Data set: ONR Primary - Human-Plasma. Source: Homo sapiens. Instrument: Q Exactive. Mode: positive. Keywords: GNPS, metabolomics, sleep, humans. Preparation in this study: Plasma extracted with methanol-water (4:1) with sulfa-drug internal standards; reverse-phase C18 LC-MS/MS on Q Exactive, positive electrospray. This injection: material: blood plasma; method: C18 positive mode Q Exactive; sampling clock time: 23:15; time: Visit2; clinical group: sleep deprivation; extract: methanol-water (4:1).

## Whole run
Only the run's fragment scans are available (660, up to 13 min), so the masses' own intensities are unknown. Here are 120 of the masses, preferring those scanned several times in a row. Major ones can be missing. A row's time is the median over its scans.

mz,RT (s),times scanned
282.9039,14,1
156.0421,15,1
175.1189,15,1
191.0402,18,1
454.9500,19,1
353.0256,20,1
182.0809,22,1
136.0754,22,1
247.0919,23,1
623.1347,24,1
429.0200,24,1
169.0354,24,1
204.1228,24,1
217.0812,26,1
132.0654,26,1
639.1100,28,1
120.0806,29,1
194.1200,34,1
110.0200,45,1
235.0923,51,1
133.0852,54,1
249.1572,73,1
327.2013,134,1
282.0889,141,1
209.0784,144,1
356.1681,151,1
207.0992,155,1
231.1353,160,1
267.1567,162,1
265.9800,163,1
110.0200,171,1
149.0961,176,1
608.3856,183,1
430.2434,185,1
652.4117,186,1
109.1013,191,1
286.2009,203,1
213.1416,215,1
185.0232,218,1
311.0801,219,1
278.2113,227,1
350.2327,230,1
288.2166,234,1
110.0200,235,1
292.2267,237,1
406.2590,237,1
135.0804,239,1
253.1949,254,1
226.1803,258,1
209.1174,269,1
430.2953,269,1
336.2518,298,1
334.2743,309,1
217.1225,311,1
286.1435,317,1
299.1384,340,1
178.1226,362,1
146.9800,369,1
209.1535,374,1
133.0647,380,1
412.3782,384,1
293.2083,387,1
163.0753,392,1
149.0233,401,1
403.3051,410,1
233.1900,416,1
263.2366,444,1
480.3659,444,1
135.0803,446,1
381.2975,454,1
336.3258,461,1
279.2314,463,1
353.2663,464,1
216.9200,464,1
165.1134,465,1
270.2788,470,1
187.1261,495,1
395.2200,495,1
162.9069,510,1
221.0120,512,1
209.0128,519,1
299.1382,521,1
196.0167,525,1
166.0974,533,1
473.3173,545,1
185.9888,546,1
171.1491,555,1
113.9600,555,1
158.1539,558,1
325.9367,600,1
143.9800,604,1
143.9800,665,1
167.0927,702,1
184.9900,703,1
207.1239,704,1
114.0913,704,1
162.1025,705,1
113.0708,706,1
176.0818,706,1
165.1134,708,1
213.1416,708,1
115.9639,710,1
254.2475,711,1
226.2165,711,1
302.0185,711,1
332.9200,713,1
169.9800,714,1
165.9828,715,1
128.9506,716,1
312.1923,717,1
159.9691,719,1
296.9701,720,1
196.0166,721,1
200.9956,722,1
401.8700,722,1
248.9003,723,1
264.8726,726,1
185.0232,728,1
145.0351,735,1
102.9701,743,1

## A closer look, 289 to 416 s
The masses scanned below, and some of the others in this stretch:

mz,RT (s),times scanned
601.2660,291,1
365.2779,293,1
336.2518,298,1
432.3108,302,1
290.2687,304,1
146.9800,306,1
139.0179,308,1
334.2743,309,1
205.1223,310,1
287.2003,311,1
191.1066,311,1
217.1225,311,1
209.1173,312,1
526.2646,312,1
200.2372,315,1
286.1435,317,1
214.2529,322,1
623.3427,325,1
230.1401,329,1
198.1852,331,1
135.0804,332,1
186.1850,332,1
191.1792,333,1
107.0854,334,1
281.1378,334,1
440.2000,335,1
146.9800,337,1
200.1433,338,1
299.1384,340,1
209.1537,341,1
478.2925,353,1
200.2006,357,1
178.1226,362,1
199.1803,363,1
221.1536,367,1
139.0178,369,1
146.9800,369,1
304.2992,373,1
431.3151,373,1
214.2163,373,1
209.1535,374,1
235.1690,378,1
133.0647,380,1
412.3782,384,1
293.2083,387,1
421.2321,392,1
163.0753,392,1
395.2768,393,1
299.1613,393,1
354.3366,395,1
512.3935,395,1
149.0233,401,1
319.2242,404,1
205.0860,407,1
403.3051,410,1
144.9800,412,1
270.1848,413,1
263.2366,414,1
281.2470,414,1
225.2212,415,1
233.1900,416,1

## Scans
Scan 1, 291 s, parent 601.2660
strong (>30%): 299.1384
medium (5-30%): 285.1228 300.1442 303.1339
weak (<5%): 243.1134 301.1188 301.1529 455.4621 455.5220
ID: The ion is C33H37N4O7+. Estimated probability 0.95. Likely class: Tetrapyrroles and derivatives.
Peak formulas, by exact mass:
- 243.1134: C14H15N2O2+
- 285.1228: C16H17N2O3+
- 299.1384: C17H19N2O3+
- 303.1339: C16H19N2O4+

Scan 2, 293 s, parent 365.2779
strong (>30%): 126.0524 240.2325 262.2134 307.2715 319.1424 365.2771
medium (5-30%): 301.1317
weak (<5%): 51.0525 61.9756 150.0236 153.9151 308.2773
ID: Lauramidopropyl betaine, CCCCCCCCCCCC(=O)NCCC[N+](C)(C)CC(=O)[O-] or a close isomer (C19H38N2O3, [M+Na]+). Estimated probability 0.91. Likely class: Carboxylic acids and derivatives.
Peak formulas, by exact mass:
- 126.0524: C4H9NNaO2+
- 240.2325: C15H30NO+
- 262.2134: C15H29NNaO+
- 307.2715: C17H36N2NaO+ (C2H2O2 lost)
- 365.2771: C19H38N2NaO3+ (precursor)

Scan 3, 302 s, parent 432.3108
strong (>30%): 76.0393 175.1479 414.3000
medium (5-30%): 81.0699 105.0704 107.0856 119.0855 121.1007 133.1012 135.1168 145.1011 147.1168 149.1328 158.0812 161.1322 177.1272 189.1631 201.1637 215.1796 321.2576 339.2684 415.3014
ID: The ion is C26H42NO4+. Estimated probability 1.00. Likely class: Steroids and steroid derivatives.
Peak formulas, by exact mass:
- 76.0393: C2H6NO2+
- 81.0699: C6H9+
- 105.0704: C8H9+
- 107.0856: C8H11+
- 119.0855: C9H11+
- 121.1007: C9H13+
- 133.1012: C10H13+
- 135.1168: C10H15+
- 145.1011: C11H13+
- 147.1168: C11H15+
- 149.1328: C11H17+
- 158.0812: C7H12NO3+
- 161.1322: C12H17+
- 175.1479: C13H19+
- 177.1272: C12H17O+
- 189.1631: C14H21+
- 201.1637: C15H21+
- 215.1796: C16H23+
- 321.2576: C24H33+
- 339.2684: C24H35O+ (C2H7NO3 lost)
- 414.3000: C26H40NO3+ (H2O lost)

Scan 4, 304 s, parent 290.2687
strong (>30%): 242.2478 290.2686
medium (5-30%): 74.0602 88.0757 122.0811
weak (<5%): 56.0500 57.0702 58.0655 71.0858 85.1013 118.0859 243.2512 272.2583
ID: The ion is C16H36NO3+. Estimated probability 0.99. Likely class: Organonitrogen compounds.
Peak formulas, by exact mass:
- 56.0500: C3H6N+
- 57.0702: C4H9+
- 58.0655: C3H8N+
- 71.0858: C5H11+
- 74.0602: C3H8NO+
- 88.0757: C4H10NO+
- 118.0859: C5H12NO2+
- 122.0811: C4H12NO3+
- 242.2478: C15H32NO+ (CH4O2 lost)
- 272.2583: C16H34NO2+ (H2O lost)
- 290.2686: C16H36NO3+ (precursor)

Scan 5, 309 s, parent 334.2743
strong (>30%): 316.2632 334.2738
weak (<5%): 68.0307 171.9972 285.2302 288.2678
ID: The ion is C21H36NO2+. Estimated probability 0.99.
Chance of each structure for C21H35NO2 [M+H]+:
- Preubetain H, CC(O)CCCCCCCC1CC(O)C(Cc2ccccc2)N1C: 0.07
- Preubetain I, CCC(O)CCCCCCC1CC(O)C(Cc2ccccc2)N1C: 0.04
- Preubetain K, CCCC(O)CCCCCC1CC(O)C(Cc2ccccc2)N1C: 0.03
- not listed: 0.86
Peak formulas, by exact mass:
- 288.2678: C20H34N+ (CH2O2 lost)
- 316.2632: C21H34NO+ (H2O lost)
- 334.2738: C21H36NO2+ (precursor)

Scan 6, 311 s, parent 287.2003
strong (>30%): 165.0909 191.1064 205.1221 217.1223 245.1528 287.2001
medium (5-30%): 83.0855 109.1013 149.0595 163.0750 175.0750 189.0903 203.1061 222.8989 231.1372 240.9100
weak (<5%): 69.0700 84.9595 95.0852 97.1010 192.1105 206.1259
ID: The ion is C19H27O2+. Estimated probability 0.99. Likely class: Prenol lipids.
Peak formulas, by exact mass:
- 69.0700: C5H9+
- 83.0855: C6H11+
- 109.1013: C8H13+
- 149.0595: C9H9O2+
- 163.0750: C10H11O2+
- 165.0909: C10H13O2+
- 175.0750: C11H11O2+
- 189.0903: C12H13O2+ (C7H14 lost)
- 191.1064: C12H15O2+ (C7H12 lost)
- 203.1061: C13H15O2+ (C6H12 lost)
- 205.1221: C13H17O2+ (C6H10 lost)
- 217.1223: C14H17O2+ (C5H10 lost)
- 231.1372: C15H19O2+ (C4H8 lost)
- 245.1528: C16H21O2+ (C3H6 lost)
- 287.2001: C19H27O2+ (precursor)

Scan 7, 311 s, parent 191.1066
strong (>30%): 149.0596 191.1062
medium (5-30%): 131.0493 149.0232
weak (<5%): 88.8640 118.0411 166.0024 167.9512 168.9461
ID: The ion is C12H15O2+. Estimated probability 1.00.
Chance of each structure for C12H14O2 [M+H]+:
- Propyl cinnamate, CCCOC(=O)C=Cc1ccccc1: 0.45
- Isopropyl cinnamate, CC(C)OC(=O)C=Cc1ccccc1: 0.20
- not listed: 0.35
Peak formulas, by exact mass:
- 131.0493: C9H7O+ (C3H8O lost)
- 149.0596: C9H9O2+ (C3H6 lost)
- 191.1062: C12H15O2+ (precursor)

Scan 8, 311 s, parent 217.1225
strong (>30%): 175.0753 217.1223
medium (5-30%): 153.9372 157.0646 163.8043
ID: The ion is C14H17O2+. Estimated probability 0.98.
Peak formulas, by exact mass:
- 157.0646: C11H9O+ (C3H8O lost)
- 175.0753: C11H11O2+ (C3H6 lost)
- 217.1223: C14H17O2+ (precursor)

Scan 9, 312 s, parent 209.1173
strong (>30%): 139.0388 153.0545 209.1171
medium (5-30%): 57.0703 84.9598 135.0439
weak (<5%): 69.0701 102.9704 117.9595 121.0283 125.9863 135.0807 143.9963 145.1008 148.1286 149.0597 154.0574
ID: The ion is C12H17O3+. Estimated probability 1.00.
Chance of each structure for C12H16O3 [M+H]+:
- 1-(2,4-dihydroxyphenyl)-3-methylpentan-1-one, CCC(C)CC(=O)c1ccc(O)cc1O: 0.11
- 1-(2,4-dihydroxyphenyl)-3,3-dimethylbutan-1-one, CC(C)(C)CC(=O)c1ccc(O)cc1O: 0.03
- not listed: 0.86
Peak formulas, by exact mass:
- 57.0703: C4H9+
- 121.0283: C7H5O2+ (C5H12O lost)
- 135.0439: C8H7O2+ (C4H10O lost)
- 139.0388: C7H7O3+ (C5H10 lost)
- 149.0597: C9H9O2+ (C3H8O lost)
- 153.0545: C8H9O3+ (C4H8 lost)
- 209.1171: C12H17O3+ (precursor)

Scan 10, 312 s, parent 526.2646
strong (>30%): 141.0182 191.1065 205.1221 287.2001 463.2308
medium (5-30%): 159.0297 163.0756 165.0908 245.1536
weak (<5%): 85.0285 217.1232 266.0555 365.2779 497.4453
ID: Likely formula C26H36O10 ([M+NH4]+, ion C26H40NO10+). Estimated probability 0.93.
Peak formulas, by exact mass:
- 85.0285: C4H5O2+
- 141.0182: C6H5O4+
- 163.0756: C10H11O2+
- 165.0908: C10H13O2+
- 191.1065: C12H15O2+
- 205.1221: C13H17O2+
- 245.1536: C16H21O2+
- 287.2001: C19H27O2+
- 463.2308: C25H35O8+ (CH5NO2 lost)

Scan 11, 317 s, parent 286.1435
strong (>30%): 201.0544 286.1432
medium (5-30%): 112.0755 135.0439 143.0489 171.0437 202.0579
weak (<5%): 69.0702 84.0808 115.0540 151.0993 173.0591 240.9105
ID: [M+H]+ of Piperine (C17H19NO3); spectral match. O=C(C=CC=Cc1ccc2c(c1)OCO2)N1CCCCC1. Class: Alkaloids and derivatives.
Peak formulas, by exact mass:
- 69.0702: C5H9+
- 84.0808: C5H10N+ tetrahydropyridinium (piperidine type)
- 112.0755: C6H10NO+ (piece *C(=O)N1CCCCC1)
- 115.0540: C9H7+
- 135.0439: C8H7O2+
- 143.0489: C10H7O+
- 171.0437: C11H7O2+
- 173.0591: C11H9O2+ (piece *C=CC=Cc1ccc2c(c1)OCO2)
- 201.0544: C12H9O3+ (piece *C(=O)C=CC=Cc1ccc2c(c1)OCO2)
- 286.1432: C17H20NO3+ (precursor)

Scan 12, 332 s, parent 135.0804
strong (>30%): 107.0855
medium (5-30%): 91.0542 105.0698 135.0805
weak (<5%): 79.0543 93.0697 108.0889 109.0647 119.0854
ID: The ion is C9H11O+. Estimated probability 1.00. Likely class: Benzene and substituted derivatives.
Peak formulas, by exact mass:
- 79.0543: C6H7+ (C3H4O lost)
- 91.0542: C7H7+ (C2H4O lost)
- 105.0698: C8H9+ (CH2O lost)
- 107.0855: C8H11+ (CO lost)
- 109.0647: C7H9O+ (C2H2 lost)
- 135.0805: C9H11O+ (precursor)

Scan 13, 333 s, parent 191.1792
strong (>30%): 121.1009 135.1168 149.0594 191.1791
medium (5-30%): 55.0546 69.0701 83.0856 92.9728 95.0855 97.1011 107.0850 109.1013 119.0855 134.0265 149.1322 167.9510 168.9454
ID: The ion is C14H23+. Estimated probability 1.00.
Chance of each structure for C14H24O [M+H-H2O]+:
- CC(C)=CC1(O)C2(C)CCC(C2)C1(C)C: 0.08
- 2-methyl-4-(2,6,6-trimethylcyclohexen-1-yl)but-3-en-2-ol, CC1=C(C=CC(C)(C)O)C(C)(C)CCC1: 0.04
- 1,2,3,3,5,6-hexamethylbicyclo[2.2.2]oct-5-en-2-ol, CC1=C(C)C2(C)CCC1C(C)(C)C2(C)O: 0.03
- not listed: 0.85
Peak formulas, by exact mass:
- 55.0546: C4H7+
- 69.0701: C5H9+
- 83.0856: C6H11+
- 95.0855: C7H11+ (C7H12 lost)
- 97.1011: C7H13+ (C7H10 lost)
- 107.0850: C8H11+ (C6H12 lost)
- 109.1013: C8H13+ (C6H10 lost)
- 119.0855: C9H11+ (C5H12 lost)
- 121.1009: C9H13+ (C5H10 lost)
- 135.1168: C10H15+ (C4H8 lost)
- 149.1322: C11H17+ (C3H6 lost)
- 191.1791: C14H23+ (precursor)

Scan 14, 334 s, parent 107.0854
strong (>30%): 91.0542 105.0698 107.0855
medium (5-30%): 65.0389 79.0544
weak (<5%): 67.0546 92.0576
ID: The ion is C8H11+. Estimated probability 1.00.
Peak formulas, by exact mass:
- 65.0389: C5H5+ (C3H6 lost)
- 67.0546: C5H7+ (C3H4 lost)
- 79.0544: C6H7+ (C2H4 lost)
- 91.0542: C7H7+ (CH4 lost)
- 107.0855: C8H11+ (precursor)

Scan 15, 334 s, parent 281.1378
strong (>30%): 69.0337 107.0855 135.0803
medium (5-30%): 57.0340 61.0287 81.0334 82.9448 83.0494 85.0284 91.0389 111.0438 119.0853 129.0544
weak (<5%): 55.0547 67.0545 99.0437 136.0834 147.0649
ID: The ion is C15H21O5+. Estimated probability 1.00.
Chance of each structure for C15H22O6 [M+H-H2O]+:
- Cc1ccc(C2OC(CO)C(O)C(C(O)CO)O2)cc1C: 0.27
- Cc1ccc(C2OCC(O)C(C(O)C(O)CO)O2)cc1C: 0.09
- Cc1ccc(C2OCC(O)C(C(O)C(O)CO)O2)c(C)c1: 0.07
- not listed: 0.57
Peak formulas, by exact mass:
- 57.0340: C3H5O+
- 61.0287: C2H5O2+
- 69.0337: C4H5O+
- 81.0334: C5H5O+
- 83.0494: C5H7O+
- 85.0284: C4H5O2+
- 91.0389: C3H7O3+
- 107.0855: C8H11+
- 111.0438: C6H7O2+
- 119.0853: C9H11+
- 129.0544: C6H9O3+
- 135.0803: C9H11O+

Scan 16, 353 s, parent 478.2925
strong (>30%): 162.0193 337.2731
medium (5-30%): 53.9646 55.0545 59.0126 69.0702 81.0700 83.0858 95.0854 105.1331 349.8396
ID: Level 3: LPE 18:2 | C23H44NO7P | [M+H]+.
Peak formulas, by exact mass:
- 55.0545: C4H7+
- 59.0126: C2H3O2+
- 69.0702: C5H9+
- 81.0700: C6H9+
- 83.0858: C6H11+
- 95.0854: C7H11+
- 337.2731: C21H37O3+

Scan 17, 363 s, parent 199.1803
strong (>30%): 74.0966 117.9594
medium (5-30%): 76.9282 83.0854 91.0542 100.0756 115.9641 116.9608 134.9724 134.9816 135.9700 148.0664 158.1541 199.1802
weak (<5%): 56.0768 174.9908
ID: Likely formula C11H22N2O ([M+H]+, ion C11H23N2O+). Estimated probability 0.94. Likely class: Organic carbonic acids and derivatives.
Chance of each structure for C11H22N2O [M+H]+:
- 3-cyclohexyl-1,1-diethylurea, CCN(CC)C(=O)NC1CCCCC1: 0.38
- not listed: 0.62
Peak formulas, by exact mass:
- 74.0966: C4H12N+
- 83.0854: C6H11+
- 91.0542: C7H7+
- 100.0756: C5H10NO+ (C6H13N lost)
- 158.1541: C9H20NO+ (C2H3N lost)
- 199.1802: C11H23N2O+ (precursor)

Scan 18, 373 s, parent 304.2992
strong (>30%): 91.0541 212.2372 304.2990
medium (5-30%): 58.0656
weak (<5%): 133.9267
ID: Benzododecinium, CCCCCCCCCCCC[N+](C)(C)Cc1ccccc1 or a close isomer (C21H38N, [M]+). Estimated probability 0.97. Likely class: Benzene and substituted derivatives.
Peak formulas, by exact mass:
- 58.0656: C3H8N+
- 91.0541: C7H7+
- 212.2372: C14H30N+ (C7H8 lost)
- 304.2990: C21H38N+ (precursor)

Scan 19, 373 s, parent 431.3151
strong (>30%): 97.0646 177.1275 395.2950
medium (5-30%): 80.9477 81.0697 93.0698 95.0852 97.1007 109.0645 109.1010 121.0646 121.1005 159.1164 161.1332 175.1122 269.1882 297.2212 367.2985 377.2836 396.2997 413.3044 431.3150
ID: [M+H]+ of C27H42O4; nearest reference CC(CCCC(C)C1CCC2C3C(O)CC4=CC(=O)CCC4(C)C3CCC12C)C(=O)O, or a close isomer. The spectrum does not separate it from CC(CCCC(C)C1CCC2C3C(O)C=C4CC(=O)CCC4(C)C3CCC12C)C(=O)O. Class: Steroids and steroid derivatives.
Peak formulas, by exact mass:
- 81.0697: C6H9+
- 95.0852: C7H11+
- 97.0646: C6H9O+
- 109.1010: C8H13+
- 121.1005: C9H13+
- 159.1164: C12H15+
- 175.1122: C12H15O+
- 177.1275: C12H17O+
- 297.2212: C21H29O+
- 367.2985: C26H39O+ (CH2O2 + H2O lost)
- 377.2836: C27H37O+ (3 H2O lost)
- 395.2950: C27H39O2+ (2 H2O lost)
- 413.3044: C27H41O3+ (H2O lost)
- 431.3150: C27H43O4+ (precursor)

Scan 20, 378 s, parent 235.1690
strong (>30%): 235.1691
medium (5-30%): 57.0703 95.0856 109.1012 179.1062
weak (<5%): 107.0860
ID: The ion is C15H23O2+. Estimated probability 1.00.
Peak formulas, by exact mass:
- 57.0703: C4H9+
- 95.0856: C7H11+
- 107.0860: C8H11+
- 109.1012: C8H13+
- 179.1062: C11H15O2+ (C4H8 lost)
- 235.1691: C15H23O2+ (precursor)

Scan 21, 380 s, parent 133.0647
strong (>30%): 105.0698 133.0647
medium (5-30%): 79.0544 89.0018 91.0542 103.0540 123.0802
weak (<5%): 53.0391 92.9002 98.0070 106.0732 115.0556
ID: The ion is C9H9O+. Estimated probability 1.00. Likely class: Benzene and substituted derivatives.
Peak formulas, by exact mass:
- 53.0391: C4H5+ (C5H4O lost)
- 79.0544: C6H7+ (C3H2O lost)
- 91.0542: C7H7+ (C2H2O lost)
- 103.0540: C8H7+ (CH2O lost)
- 105.0698: C8H9+ (CO lost)
- 133.0647: C9H9O+ (precursor)

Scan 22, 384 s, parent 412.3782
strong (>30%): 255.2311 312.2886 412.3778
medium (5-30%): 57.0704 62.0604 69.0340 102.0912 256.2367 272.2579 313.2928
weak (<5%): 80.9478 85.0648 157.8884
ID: Likely formula C25H49NO3 ([M+H]+, ion C25H50NO3+). Estimated probability 0.88. Likely class: Fatty Acyls.
Chance of each structure for C25H49NO3 [M+H]+:
- CCCCCCCCCCCCCC(=O)OCCN1C(C)(C)CC(O)CC1(C)C (in silico): 0.18
- not listed: 0.82
Peak formulas, by exact mass:
- 57.0704: C4H9+
- 62.0604: C2H8NO+
- 69.0340: C4H5O+
- 85.0648: C5H9O+
- 102.0912: C5H12NO+
- 255.2311: C16H31O2+
- 272.2579: C16H34NO2+
- 312.2886: C19H38NO2+
- 412.3778: C25H50NO3+ (precursor)

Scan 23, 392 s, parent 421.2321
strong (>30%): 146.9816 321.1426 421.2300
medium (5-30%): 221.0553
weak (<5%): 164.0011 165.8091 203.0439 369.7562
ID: Likely formula C18H39O7P ([M+Na]+, ion C18H39NaO7P+). Estimated probability 1.00. Likely class: Organic phosphoric acids and derivatives.
Chance of each structure for C18H39O7P [M+Na]+:
- Tri(butoxyethyl)phosphate, CCCCOCCOP(=O)(OCCOCCCC)OCCOCCCC: 0.17
- not listed: 0.83
Peak formulas, by exact mass:
- 146.9816: C2H5NaO4P+
- 203.0439: C6H13NaO4P+
- 221.0553: C6H15NaO5P+
- 321.1426: C12H27NaO6P+
- 421.2300: C18H39NaO7P+ (precursor)

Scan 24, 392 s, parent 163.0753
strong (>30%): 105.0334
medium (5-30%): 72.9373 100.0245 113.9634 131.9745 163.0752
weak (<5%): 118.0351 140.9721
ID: The ion is C10H11O2+. Estimated probability 0.92.
Peak formulas, by exact mass:
- 105.0334: C7H5O+ (C3H6O lost)
- 163.0752: C10H11O2+ (precursor)

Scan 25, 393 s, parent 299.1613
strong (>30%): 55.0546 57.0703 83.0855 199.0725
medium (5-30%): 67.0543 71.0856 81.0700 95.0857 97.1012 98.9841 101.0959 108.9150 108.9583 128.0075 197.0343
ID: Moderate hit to Bis(2-butoxyethyl) hydrogen phosphate, CCCCOCCOP(=O)(O)OCCOCCCC; C12H27O6P as [M+H]+. The formula is firmer than the structure.
Peak formulas, by exact mass:
- 55.0546: C4H7+
- 57.0703: C4H9+
- 83.0855: C6H11+
- 98.9841: H4O4P+
- 101.0959: C6H13O+
- 199.0725: C6H16O5P+

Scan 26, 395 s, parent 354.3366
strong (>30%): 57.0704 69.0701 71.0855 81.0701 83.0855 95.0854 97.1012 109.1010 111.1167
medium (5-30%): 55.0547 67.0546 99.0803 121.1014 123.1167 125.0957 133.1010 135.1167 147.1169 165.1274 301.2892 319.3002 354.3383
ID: The ion is C22H44NO2+. Estimated probability 1.00. Likely class: Fatty Acyls.
Peak formulas, by exact mass:
- 55.0547: C4H7+
- 57.0704: C4H9+
- 67.0546: C5H7+
- 69.0701: C5H9+
- 71.0855: C5H11+
- 81.0701: C6H9+
- 83.0855: C6H11+
- 95.0854: C7H11+
- 97.1012: C7H13+
- 99.0803: C6H11O+
- 109.1010: C8H13+
- 111.1167: C8H15+
- 121.1014: C9H13+
- 123.1167: C9H15+
- 125.0957: C8H13O+
- 133.1010: C10H13+
- 135.1167: C10H15+
- 147.1169: C11H15+
- 165.1274: C11H17O+
- 301.2892: C22H37+ (2 H2O + NH3 lost)
- 319.3002: C22H39O+ (H2O + NH3 lost)
- 354.3383: C22H44NO2+ (precursor)

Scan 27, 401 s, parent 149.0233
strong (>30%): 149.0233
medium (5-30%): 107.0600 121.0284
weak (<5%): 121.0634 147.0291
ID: The ion is C8H5O3+. Estimated probability 0.95.
Peak formulas, by exact mass:
- 121.0284: C7H5O2+ (CO lost)
- 149.0233: C8H5O3+ (precursor)

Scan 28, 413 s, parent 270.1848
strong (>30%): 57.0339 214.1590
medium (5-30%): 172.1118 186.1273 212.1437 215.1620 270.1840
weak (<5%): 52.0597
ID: Likely formula C18H23NO ([M+H]+, ion C18H24NO+). Estimated probability 0.96.
Peak formulas, by exact mass:
- 57.0339: C3H5O+
- 172.1118: C12H14N+ (C6H10O lost)
- 186.1273: C13H16N+ (C5H8O lost)
- 212.1437: C15H18N+ (C3H6O lost)
- 214.1590: C15H20N+ (C3H4O lost)
- 270.1840: C18H24NO+ (precursor)

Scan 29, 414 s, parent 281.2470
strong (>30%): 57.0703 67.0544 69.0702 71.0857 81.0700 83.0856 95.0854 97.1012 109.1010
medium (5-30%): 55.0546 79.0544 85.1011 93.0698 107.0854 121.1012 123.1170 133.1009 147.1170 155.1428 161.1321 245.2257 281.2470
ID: The ion is C18H33O2+. Estimated probability 1.00. Likely class: Fatty Acyls.
Peak formulas, by exact mass:
- 55.0546: C4H7+
- 57.0703: C4H9+
- 67.0544: C5H7+
- 69.0702: C5H9+
- 71.0857: C5H11+
- 79.0544: C6H7+
- 81.0700: C6H9+
- 83.0856: C6H11+
- 85.1011: C6H13+
- 93.0698: C7H9+
- 95.0854: C7H11+
- 97.1012: C7H13+
- 107.0854: C8H11+
- 109.1010: C8H13+
- 121.1012: C9H13+
- 123.1170: C9H15+
- 133.1009: C10H13+
- 147.1170: C11H15+
- 155.1428: C10H19O+
- 245.2257: C18H29+ (2 H2O lost)
- 281.2470: C18H33O2+ (precursor)

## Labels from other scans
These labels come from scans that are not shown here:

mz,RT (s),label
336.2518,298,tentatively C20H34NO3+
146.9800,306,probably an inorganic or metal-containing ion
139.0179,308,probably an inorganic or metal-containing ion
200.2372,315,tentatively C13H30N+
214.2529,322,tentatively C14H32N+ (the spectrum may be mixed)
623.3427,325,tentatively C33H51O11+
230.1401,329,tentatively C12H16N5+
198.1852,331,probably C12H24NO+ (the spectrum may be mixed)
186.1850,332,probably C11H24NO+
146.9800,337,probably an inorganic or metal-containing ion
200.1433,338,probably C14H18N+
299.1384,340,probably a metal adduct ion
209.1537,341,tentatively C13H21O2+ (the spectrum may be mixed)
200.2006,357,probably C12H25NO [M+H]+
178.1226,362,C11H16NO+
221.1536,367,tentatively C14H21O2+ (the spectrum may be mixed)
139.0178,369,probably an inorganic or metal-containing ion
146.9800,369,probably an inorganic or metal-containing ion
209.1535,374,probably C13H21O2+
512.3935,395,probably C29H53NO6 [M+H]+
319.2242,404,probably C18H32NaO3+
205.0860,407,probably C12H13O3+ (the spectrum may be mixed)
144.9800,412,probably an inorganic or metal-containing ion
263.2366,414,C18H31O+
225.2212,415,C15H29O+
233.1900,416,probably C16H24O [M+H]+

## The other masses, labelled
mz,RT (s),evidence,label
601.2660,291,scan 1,C33H37N4O7+
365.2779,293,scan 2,"Lauramidopropyl betaine or an isomer, C19H38N2O3 [M+Na]+, usually a lab contaminant"
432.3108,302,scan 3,C26H42NO4+
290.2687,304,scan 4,C16H36NO3+
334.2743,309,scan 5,C21H36NO2+
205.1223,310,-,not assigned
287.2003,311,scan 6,C19H27O2+
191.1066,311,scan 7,C12H15O2+
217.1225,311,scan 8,C14H17O2+
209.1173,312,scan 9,C12H17O3+
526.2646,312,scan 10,probably C26H36O10 [M+NH4]+
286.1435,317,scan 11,"putatively Piperine, C17H19NO3 [M+H]+"
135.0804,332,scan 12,C9H11O+
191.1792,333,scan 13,C14H23+
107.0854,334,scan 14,C8H11+
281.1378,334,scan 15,C15H21O5+
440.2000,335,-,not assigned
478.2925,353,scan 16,"LPE 18:2, C23H44NO7P [M+H]+"
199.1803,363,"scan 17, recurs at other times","probably C11H22N2O [M+H]+ (perhaps background, or a peak's tail)"
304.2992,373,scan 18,"Benzododecinium or an isomer, C21H38N [M]+, usually a lab contaminant"
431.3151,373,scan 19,"tentatively CC(CCCC(C)C1CCC2C3C(O)CC4=CC(=O)CCC4(C)C3CCC12C)C(=O)O or an isomer, C27H42O4 [M+H]+"
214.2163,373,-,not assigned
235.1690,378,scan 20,C15H23O2+
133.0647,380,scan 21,C9H9O+
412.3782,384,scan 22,probably C25H49NO3 [M+H]+
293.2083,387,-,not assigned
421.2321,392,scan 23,probably C18H39O7P [M+Na]+
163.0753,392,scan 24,C10H11O2+
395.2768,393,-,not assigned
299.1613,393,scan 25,"tentatively Bis(2-butoxyethyl) hydrogen phosphate or an isomer, C12H27O6P [M+H]+, usually a lab contaminant"
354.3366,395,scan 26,C22H44NO2+
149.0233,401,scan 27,C8H5O3+
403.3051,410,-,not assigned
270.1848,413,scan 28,probably C18H23NO [M+H]+
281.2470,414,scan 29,C18H33O2+